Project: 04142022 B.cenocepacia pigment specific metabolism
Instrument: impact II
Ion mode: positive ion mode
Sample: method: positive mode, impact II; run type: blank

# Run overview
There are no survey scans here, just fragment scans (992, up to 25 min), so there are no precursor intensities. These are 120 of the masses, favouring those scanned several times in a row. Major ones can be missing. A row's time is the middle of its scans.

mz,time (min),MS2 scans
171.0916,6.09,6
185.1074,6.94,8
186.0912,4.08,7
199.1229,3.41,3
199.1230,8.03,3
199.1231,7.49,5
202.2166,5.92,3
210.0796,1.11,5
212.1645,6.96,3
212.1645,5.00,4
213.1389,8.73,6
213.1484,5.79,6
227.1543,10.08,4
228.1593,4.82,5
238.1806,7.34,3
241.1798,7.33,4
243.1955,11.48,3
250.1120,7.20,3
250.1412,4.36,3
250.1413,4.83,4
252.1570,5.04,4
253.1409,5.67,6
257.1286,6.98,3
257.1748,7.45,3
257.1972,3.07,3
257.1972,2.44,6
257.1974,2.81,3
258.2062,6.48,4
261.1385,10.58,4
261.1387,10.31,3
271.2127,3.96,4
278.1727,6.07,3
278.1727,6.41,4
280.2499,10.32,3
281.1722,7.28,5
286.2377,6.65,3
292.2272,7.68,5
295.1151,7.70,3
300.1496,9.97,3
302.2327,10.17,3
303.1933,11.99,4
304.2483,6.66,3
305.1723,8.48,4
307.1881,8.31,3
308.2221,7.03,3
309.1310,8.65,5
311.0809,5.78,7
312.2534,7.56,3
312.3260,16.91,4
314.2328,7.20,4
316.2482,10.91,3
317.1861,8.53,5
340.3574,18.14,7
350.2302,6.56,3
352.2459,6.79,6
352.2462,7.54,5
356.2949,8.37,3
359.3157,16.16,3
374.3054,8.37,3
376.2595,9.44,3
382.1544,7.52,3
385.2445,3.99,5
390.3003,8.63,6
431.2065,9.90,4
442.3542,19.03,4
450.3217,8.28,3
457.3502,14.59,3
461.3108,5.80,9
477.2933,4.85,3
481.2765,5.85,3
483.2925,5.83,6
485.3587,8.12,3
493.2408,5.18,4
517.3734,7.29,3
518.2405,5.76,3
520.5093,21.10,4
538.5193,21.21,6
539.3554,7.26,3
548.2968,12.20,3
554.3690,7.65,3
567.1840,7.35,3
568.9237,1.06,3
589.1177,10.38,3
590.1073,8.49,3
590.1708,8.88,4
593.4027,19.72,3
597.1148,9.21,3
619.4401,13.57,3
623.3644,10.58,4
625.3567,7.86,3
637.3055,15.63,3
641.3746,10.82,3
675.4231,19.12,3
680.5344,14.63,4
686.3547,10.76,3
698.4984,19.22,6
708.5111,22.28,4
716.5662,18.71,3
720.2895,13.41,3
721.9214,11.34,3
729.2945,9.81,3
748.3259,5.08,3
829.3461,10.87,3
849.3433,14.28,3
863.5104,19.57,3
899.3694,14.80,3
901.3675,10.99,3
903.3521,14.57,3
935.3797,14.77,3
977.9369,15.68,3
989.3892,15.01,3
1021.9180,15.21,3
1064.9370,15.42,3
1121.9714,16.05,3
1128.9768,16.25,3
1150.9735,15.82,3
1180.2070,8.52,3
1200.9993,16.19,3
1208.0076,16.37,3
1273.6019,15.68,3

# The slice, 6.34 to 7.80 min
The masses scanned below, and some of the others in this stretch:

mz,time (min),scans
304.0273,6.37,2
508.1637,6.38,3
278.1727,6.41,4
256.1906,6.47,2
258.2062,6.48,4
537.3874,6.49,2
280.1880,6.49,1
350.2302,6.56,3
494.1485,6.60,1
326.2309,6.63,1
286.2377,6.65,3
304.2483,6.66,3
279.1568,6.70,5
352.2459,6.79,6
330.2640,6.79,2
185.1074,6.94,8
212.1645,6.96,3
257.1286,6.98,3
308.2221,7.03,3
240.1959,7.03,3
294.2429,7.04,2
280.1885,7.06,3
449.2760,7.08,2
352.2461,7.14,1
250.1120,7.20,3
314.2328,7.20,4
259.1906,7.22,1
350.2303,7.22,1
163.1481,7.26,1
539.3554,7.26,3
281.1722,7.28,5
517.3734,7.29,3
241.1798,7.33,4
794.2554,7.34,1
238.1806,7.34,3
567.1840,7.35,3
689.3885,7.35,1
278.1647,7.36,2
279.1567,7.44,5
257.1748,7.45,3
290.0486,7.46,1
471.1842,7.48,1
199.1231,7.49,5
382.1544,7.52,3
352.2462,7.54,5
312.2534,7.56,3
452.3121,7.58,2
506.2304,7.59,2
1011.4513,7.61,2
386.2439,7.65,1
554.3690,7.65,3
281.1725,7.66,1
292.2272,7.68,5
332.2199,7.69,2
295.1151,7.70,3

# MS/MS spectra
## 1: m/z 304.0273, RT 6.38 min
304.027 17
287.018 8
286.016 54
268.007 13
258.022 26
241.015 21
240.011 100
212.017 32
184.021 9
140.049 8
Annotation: Precursor loses H2O to 286.016, CH2O2 to 258.022, CH2O2 + H2O to 240.011. Best ion formula, uncertain: C14H10NO5S+. Estimated probability 0.73.

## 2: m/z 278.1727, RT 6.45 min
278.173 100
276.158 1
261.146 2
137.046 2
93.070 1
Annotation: Precursor loses NH3 to 261.146. Best ion formula, uncertain: C14H25NNaO3+. A better scan would help confirm this.

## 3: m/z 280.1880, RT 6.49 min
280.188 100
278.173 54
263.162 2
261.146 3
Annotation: Best ion formula, uncertain: C14H27NNaO3+.

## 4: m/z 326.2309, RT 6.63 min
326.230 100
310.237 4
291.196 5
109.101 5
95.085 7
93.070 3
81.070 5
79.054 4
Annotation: Likely formula C16H33NO4 ([M+Na]+, ion C16H33NNaO4+). This ion alone may not settle the call. Estimated probability 0.90.

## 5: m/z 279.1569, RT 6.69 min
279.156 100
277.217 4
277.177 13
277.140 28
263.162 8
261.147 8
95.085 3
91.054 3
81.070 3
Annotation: Precursor loses H2O to 261.147. Likely formula C14H24O4 ([M+Na]+, ion C14H24NaO4+).

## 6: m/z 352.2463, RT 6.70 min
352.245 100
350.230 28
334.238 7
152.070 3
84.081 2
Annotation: Ion formula C18H35NNaO4+; adduct and structure open. This ion alone may not settle the call.

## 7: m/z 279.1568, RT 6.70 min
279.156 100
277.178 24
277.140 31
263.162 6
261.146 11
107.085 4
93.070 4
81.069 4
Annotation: Precursor loses H2O to 261.146. Likely formula C14H24O4 ([M+Na]+, ion C14H24NaO4+).

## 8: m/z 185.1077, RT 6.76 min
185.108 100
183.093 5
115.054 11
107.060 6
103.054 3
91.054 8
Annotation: Precursor loses C6H6 to 107.060. Likely formula C12H12N2 ([M+H]+, ion C12H13N2+). Estimated probability 0.85.

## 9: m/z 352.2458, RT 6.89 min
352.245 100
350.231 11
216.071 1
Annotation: Ion formula C18H35NNaO4+; adduct and structure open. This ion alone may not settle the call.

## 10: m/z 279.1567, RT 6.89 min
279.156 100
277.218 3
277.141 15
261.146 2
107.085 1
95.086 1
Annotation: Precursor loses H2O to 261.146. Ion formula C14H24NaO4+; adduct and structure open. A better scan would help confirm this.

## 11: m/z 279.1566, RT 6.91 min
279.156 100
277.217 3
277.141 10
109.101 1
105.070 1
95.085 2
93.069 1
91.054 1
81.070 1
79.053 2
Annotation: Likely formula C14H24O4 ([M+Na]+, ion C14H24NaO4+).

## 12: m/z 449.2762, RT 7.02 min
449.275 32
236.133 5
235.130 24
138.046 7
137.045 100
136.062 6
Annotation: Fragments with one fitting formula: 137.045 C5H5N4O+, 136.062 C5H6N5+. No formula scored well. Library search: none.

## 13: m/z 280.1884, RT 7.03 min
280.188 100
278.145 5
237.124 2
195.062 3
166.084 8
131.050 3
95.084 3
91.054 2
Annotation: Ion formula C14H27NNaO3+; adduct and structure open. A better scan would help confirm this.

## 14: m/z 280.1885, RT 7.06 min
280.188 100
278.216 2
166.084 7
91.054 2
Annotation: Likely formula C14H27NO3 ([M+Na]+, ion C14H27NNaO3+). Estimated probability 0.81. Likely class: Carboxylic acids and derivatives.
Chance of each structure for C14H27NO3 [M+Na]+: N-Lauroylglycine, CCCCCCCCCCCC(=O)NCC(=O)O: 48%; 2-acetamidododecanoic acid, CCCCCCCCCCC(NC(C)=O)C(=O)O: 6%; something else: 46%

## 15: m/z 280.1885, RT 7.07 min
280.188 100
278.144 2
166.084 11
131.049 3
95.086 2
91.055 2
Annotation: Ion formula C14H27NNaO3+; adduct and structure open. A better scan would help confirm this. Estimated probability 0.97.
Chance of each structure for C14H27NO3 [M+Na]+: N-Lauroylglycine, CCCCCCCCCCCC(=O)NCC(=O)O: 15%; something else: 85%

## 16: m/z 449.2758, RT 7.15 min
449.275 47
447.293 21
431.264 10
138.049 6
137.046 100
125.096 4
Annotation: Fragments with one fitting formula: 137.046 C5H5N4O+. Candidate ion formulas, none certain: C23H37N4O5+ 0.56. If right, neutral C23H36N4O5, [M+H]+. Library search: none.

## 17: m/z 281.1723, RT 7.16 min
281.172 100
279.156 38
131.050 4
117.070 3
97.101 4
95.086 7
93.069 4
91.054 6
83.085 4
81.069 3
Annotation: Likely formula C14H26O4 ([M+Na]+, ion C14H26NaO4+).

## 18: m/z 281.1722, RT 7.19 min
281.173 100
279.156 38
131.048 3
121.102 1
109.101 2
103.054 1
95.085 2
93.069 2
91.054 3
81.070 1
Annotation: Likely formula C14H26O4 ([M+Na]+, ion C14H26NaO4+).

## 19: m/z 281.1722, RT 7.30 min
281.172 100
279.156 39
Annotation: Best ion formula, uncertain: C14H26NaO4+.

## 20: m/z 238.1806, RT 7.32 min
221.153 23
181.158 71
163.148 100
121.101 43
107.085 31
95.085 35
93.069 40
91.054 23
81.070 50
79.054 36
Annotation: Precursor loses NH3 to 221.153, C2H5NO2 to 163.148. Best ion formula, uncertain: C14H24NO2+. Estimated probability 0.82.

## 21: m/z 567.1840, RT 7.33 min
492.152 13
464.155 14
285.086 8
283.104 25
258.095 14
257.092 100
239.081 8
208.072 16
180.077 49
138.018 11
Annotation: Best ion formula, uncertain: C26H27N6O9+. Estimated probability 0.59.

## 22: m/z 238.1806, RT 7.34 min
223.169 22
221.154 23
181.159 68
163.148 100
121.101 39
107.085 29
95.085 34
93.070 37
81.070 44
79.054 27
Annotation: Precursor loses NH3 to 221.154, C2H5NO2 to 163.148. Best ion formula, uncertain: C14H24NO2+. Estimated probability 0.82.

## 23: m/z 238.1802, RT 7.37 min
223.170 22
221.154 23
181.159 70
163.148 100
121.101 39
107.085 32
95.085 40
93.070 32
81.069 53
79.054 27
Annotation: Precursor loses NH3 to 221.154, C2H5NO2 to 163.148. Best ion formula, uncertain: C14H24NO2+. Estimated probability 0.82.

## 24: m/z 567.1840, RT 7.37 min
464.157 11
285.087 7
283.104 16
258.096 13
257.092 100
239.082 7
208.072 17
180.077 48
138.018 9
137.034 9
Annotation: Best ion formula, uncertain: C26H27N6O9+. Estimated probability 0.59.

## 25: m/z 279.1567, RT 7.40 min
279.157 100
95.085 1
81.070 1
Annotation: Best ion formula, uncertain: C14H24NaO4+. A better scan would help confirm this. Estimated probability 0.82.

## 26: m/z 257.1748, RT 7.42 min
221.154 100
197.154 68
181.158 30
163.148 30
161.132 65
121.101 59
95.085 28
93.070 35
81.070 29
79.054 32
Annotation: Precursor loses 2 H2O to 221.154, C2H4O2 to 197.154. Likely formula C14H24O4 ([M+H]+, ion C14H25O4+). Estimated probability 0.77.

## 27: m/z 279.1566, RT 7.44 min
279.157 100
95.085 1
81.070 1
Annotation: Best ion formula, uncertain: C14H24NaO4+. A better scan would help confirm this. Estimated probability 0.82.

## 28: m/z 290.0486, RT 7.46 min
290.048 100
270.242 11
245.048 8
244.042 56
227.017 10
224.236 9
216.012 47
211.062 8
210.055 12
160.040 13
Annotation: Precursor loses CH2O2 to 244.042. No formula scored well. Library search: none.

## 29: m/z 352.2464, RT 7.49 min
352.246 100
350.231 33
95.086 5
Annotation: Best ion formula, uncertain: C18H35NNaO4+. A better scan would help confirm this.

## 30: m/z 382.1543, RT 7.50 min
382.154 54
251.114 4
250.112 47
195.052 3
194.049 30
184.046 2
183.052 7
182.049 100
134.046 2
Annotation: Precursor loses C5H8O4 to 250.112. Likely CSc1nc(NCC=C(C)C)c2ncn(C3OC(CO)C(O)C3O)c2n1 (C16H23N5O4S, [M+H]+). Estimated probability 0.77. Likely class: Purine nucleosides.
Chance of each structure for C16H23N5O4S [M+H]+: CSc1nc(NCC=C(C)C)c2ncn(C3OC(CO)C(O)C3O)c2n1: 77%; something else: 23%

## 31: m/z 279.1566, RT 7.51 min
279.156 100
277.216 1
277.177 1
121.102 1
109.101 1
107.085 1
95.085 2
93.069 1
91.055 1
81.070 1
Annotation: Likely formula C14H24O4 ([M+Na]+, ion C14H24NaO4+). Estimated probability 0.84.

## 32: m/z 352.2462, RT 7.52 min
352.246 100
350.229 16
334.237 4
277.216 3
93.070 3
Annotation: Best ion formula, uncertain: C18H35NNaO4+. A better scan would help confirm this.

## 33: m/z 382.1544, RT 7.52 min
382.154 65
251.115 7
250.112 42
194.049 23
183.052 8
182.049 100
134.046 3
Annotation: Precursor loses C5H8O4 to 250.112. Likely CSc1nc(NCC=C(C)C)c2ncn(C3OC(CO)C(O)C3O)c2n1 (C16H23N5O4S, [M+H]+). Estimated probability 0.77. Likely class: Purine nucleosides.
Chance of each structure for C16H23N5O4S [M+H]+: CSc1nc(NCC=C(C)C)c2ncn(C3OC(CO)C(O)C3O)c2n1: 77%; something else: 23%

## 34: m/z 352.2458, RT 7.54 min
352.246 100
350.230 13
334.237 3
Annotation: Best ion formula, uncertain: C18H35NNaO4+.

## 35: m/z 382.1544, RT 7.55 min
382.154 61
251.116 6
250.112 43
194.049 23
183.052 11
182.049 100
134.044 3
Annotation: Precursor loses C5H8O4 to 250.112. Likely CSc1nc(NCC=C(C)C)c2ncn(C3OC(CO)C(O)C3O)c2n1 (C16H23N5O4S, [M+H]+). Estimated probability 0.77.
Chance of each structure for C16H23N5O4S [M+H]+: CSc1nc(NCC=C(C)C)c2ncn(C3OC(CO)C(O)C3O)c2n1: 77%; something else: 23%

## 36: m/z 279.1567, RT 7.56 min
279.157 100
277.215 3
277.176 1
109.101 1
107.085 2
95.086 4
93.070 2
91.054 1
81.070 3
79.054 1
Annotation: Likely formula C14H24O4 ([M+Na]+, ion C14H24NaO4+). Estimated probability 0.85.

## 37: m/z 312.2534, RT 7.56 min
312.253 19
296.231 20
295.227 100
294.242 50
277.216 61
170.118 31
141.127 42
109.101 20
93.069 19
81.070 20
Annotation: Precursor loses NH3 to 295.227, H2O to 294.242, H2O + NH3 to 277.216. Ion formula C18H34NO3+; adduct and structure open. Estimated probability 1.00.

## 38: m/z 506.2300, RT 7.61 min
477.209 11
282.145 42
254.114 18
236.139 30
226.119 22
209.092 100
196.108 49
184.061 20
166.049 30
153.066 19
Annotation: Fragments with one fitting formula: 153.066 C7H9N2O2+. No formula scored well. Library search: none.

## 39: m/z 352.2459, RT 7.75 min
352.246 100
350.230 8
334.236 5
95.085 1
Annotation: Precursor loses H2O to 334.236. Ion formula C18H35NNaO4+; adduct and structure open.

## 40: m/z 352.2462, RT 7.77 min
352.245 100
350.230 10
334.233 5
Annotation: Ion formula C18H35NNaO4+; adduct and structure open.

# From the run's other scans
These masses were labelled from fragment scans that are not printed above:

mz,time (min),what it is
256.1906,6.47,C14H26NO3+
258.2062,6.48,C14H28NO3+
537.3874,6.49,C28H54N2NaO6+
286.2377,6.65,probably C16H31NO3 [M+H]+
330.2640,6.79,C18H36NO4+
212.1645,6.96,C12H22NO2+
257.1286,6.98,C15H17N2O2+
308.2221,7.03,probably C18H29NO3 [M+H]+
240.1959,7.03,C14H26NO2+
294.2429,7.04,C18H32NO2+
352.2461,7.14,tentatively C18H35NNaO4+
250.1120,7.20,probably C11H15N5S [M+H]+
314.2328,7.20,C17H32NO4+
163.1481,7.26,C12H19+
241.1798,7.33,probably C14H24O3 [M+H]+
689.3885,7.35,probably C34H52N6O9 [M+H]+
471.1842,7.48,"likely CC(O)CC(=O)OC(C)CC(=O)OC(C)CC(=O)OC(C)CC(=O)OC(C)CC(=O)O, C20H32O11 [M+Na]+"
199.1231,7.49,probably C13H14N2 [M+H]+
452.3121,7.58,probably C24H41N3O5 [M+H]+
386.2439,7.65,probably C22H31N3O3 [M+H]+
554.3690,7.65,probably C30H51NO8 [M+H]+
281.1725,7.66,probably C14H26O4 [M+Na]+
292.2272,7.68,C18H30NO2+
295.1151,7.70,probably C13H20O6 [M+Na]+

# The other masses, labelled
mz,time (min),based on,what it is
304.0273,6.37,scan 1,tentatively C14H10NO5S+
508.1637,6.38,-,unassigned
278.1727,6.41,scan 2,tentatively C14H25NNaO3+
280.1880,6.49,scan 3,tentatively C14H27NNaO3+
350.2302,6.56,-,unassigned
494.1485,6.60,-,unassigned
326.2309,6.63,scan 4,probably C16H33NO4 [M+Na]+
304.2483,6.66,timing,probably [M+H]+ of the molecule that gives 326.2309 (C16H33NO4)
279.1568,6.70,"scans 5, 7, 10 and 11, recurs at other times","probably C14H24O4 [M+Na]+ (perhaps background, or a peak's tail)"
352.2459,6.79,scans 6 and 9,probably C18H35NNaO4+
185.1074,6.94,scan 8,probably C12H12N2 [M+H]+
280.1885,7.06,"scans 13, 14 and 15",probably C14H27NO3 [M+Na]+
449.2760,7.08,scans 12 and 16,unassigned
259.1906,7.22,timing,probably [M+H]+ of the molecule that gives 281.1722 (C14H26O4)
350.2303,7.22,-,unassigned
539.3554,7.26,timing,probably [2M+Na]+ of the molecule that gives 281.1722 (C14H26O4)
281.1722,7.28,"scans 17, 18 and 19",probably C14H26O4 [M+Na]+
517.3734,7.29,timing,probably [2M+H]+ of the molecule that gives 281.1722 (C14H26O4)
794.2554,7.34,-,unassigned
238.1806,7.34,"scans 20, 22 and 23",tentatively C14H24NO2+
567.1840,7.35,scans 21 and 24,tentatively C26H27N6O9+
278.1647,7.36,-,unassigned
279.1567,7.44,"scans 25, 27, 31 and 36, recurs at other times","probably C14H24O4 [M+Na]+ (perhaps background, or a peak's tail)"
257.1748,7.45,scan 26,probably C14H24O4 [M+H]+
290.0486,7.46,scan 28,unassigned
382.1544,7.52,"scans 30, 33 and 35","likely CSc1nc(NCC=C(C)C)c2ncn(C3OC(CO)C(O)C3O)c2n1, C16H23N5O4S [M+H]+"
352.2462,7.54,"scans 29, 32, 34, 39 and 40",tentatively C18H35NNaO4+
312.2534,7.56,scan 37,C18H34NO3+
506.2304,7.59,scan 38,unassigned
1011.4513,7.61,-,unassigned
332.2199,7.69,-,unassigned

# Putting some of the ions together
- At 6.63 min, 2 masses probably come from one molecule, C16H33NO4: 326.2309 [M+Na]+ and 304.2483 [M+H]+.
- At 7.28 min, 4 masses probably come from one molecule, C14H26O4: 281.1722 [M+Na]+, 259.1906 [M+H]+, 517.3734 [2M+H]+ and 539.3554 [2M+Na]+.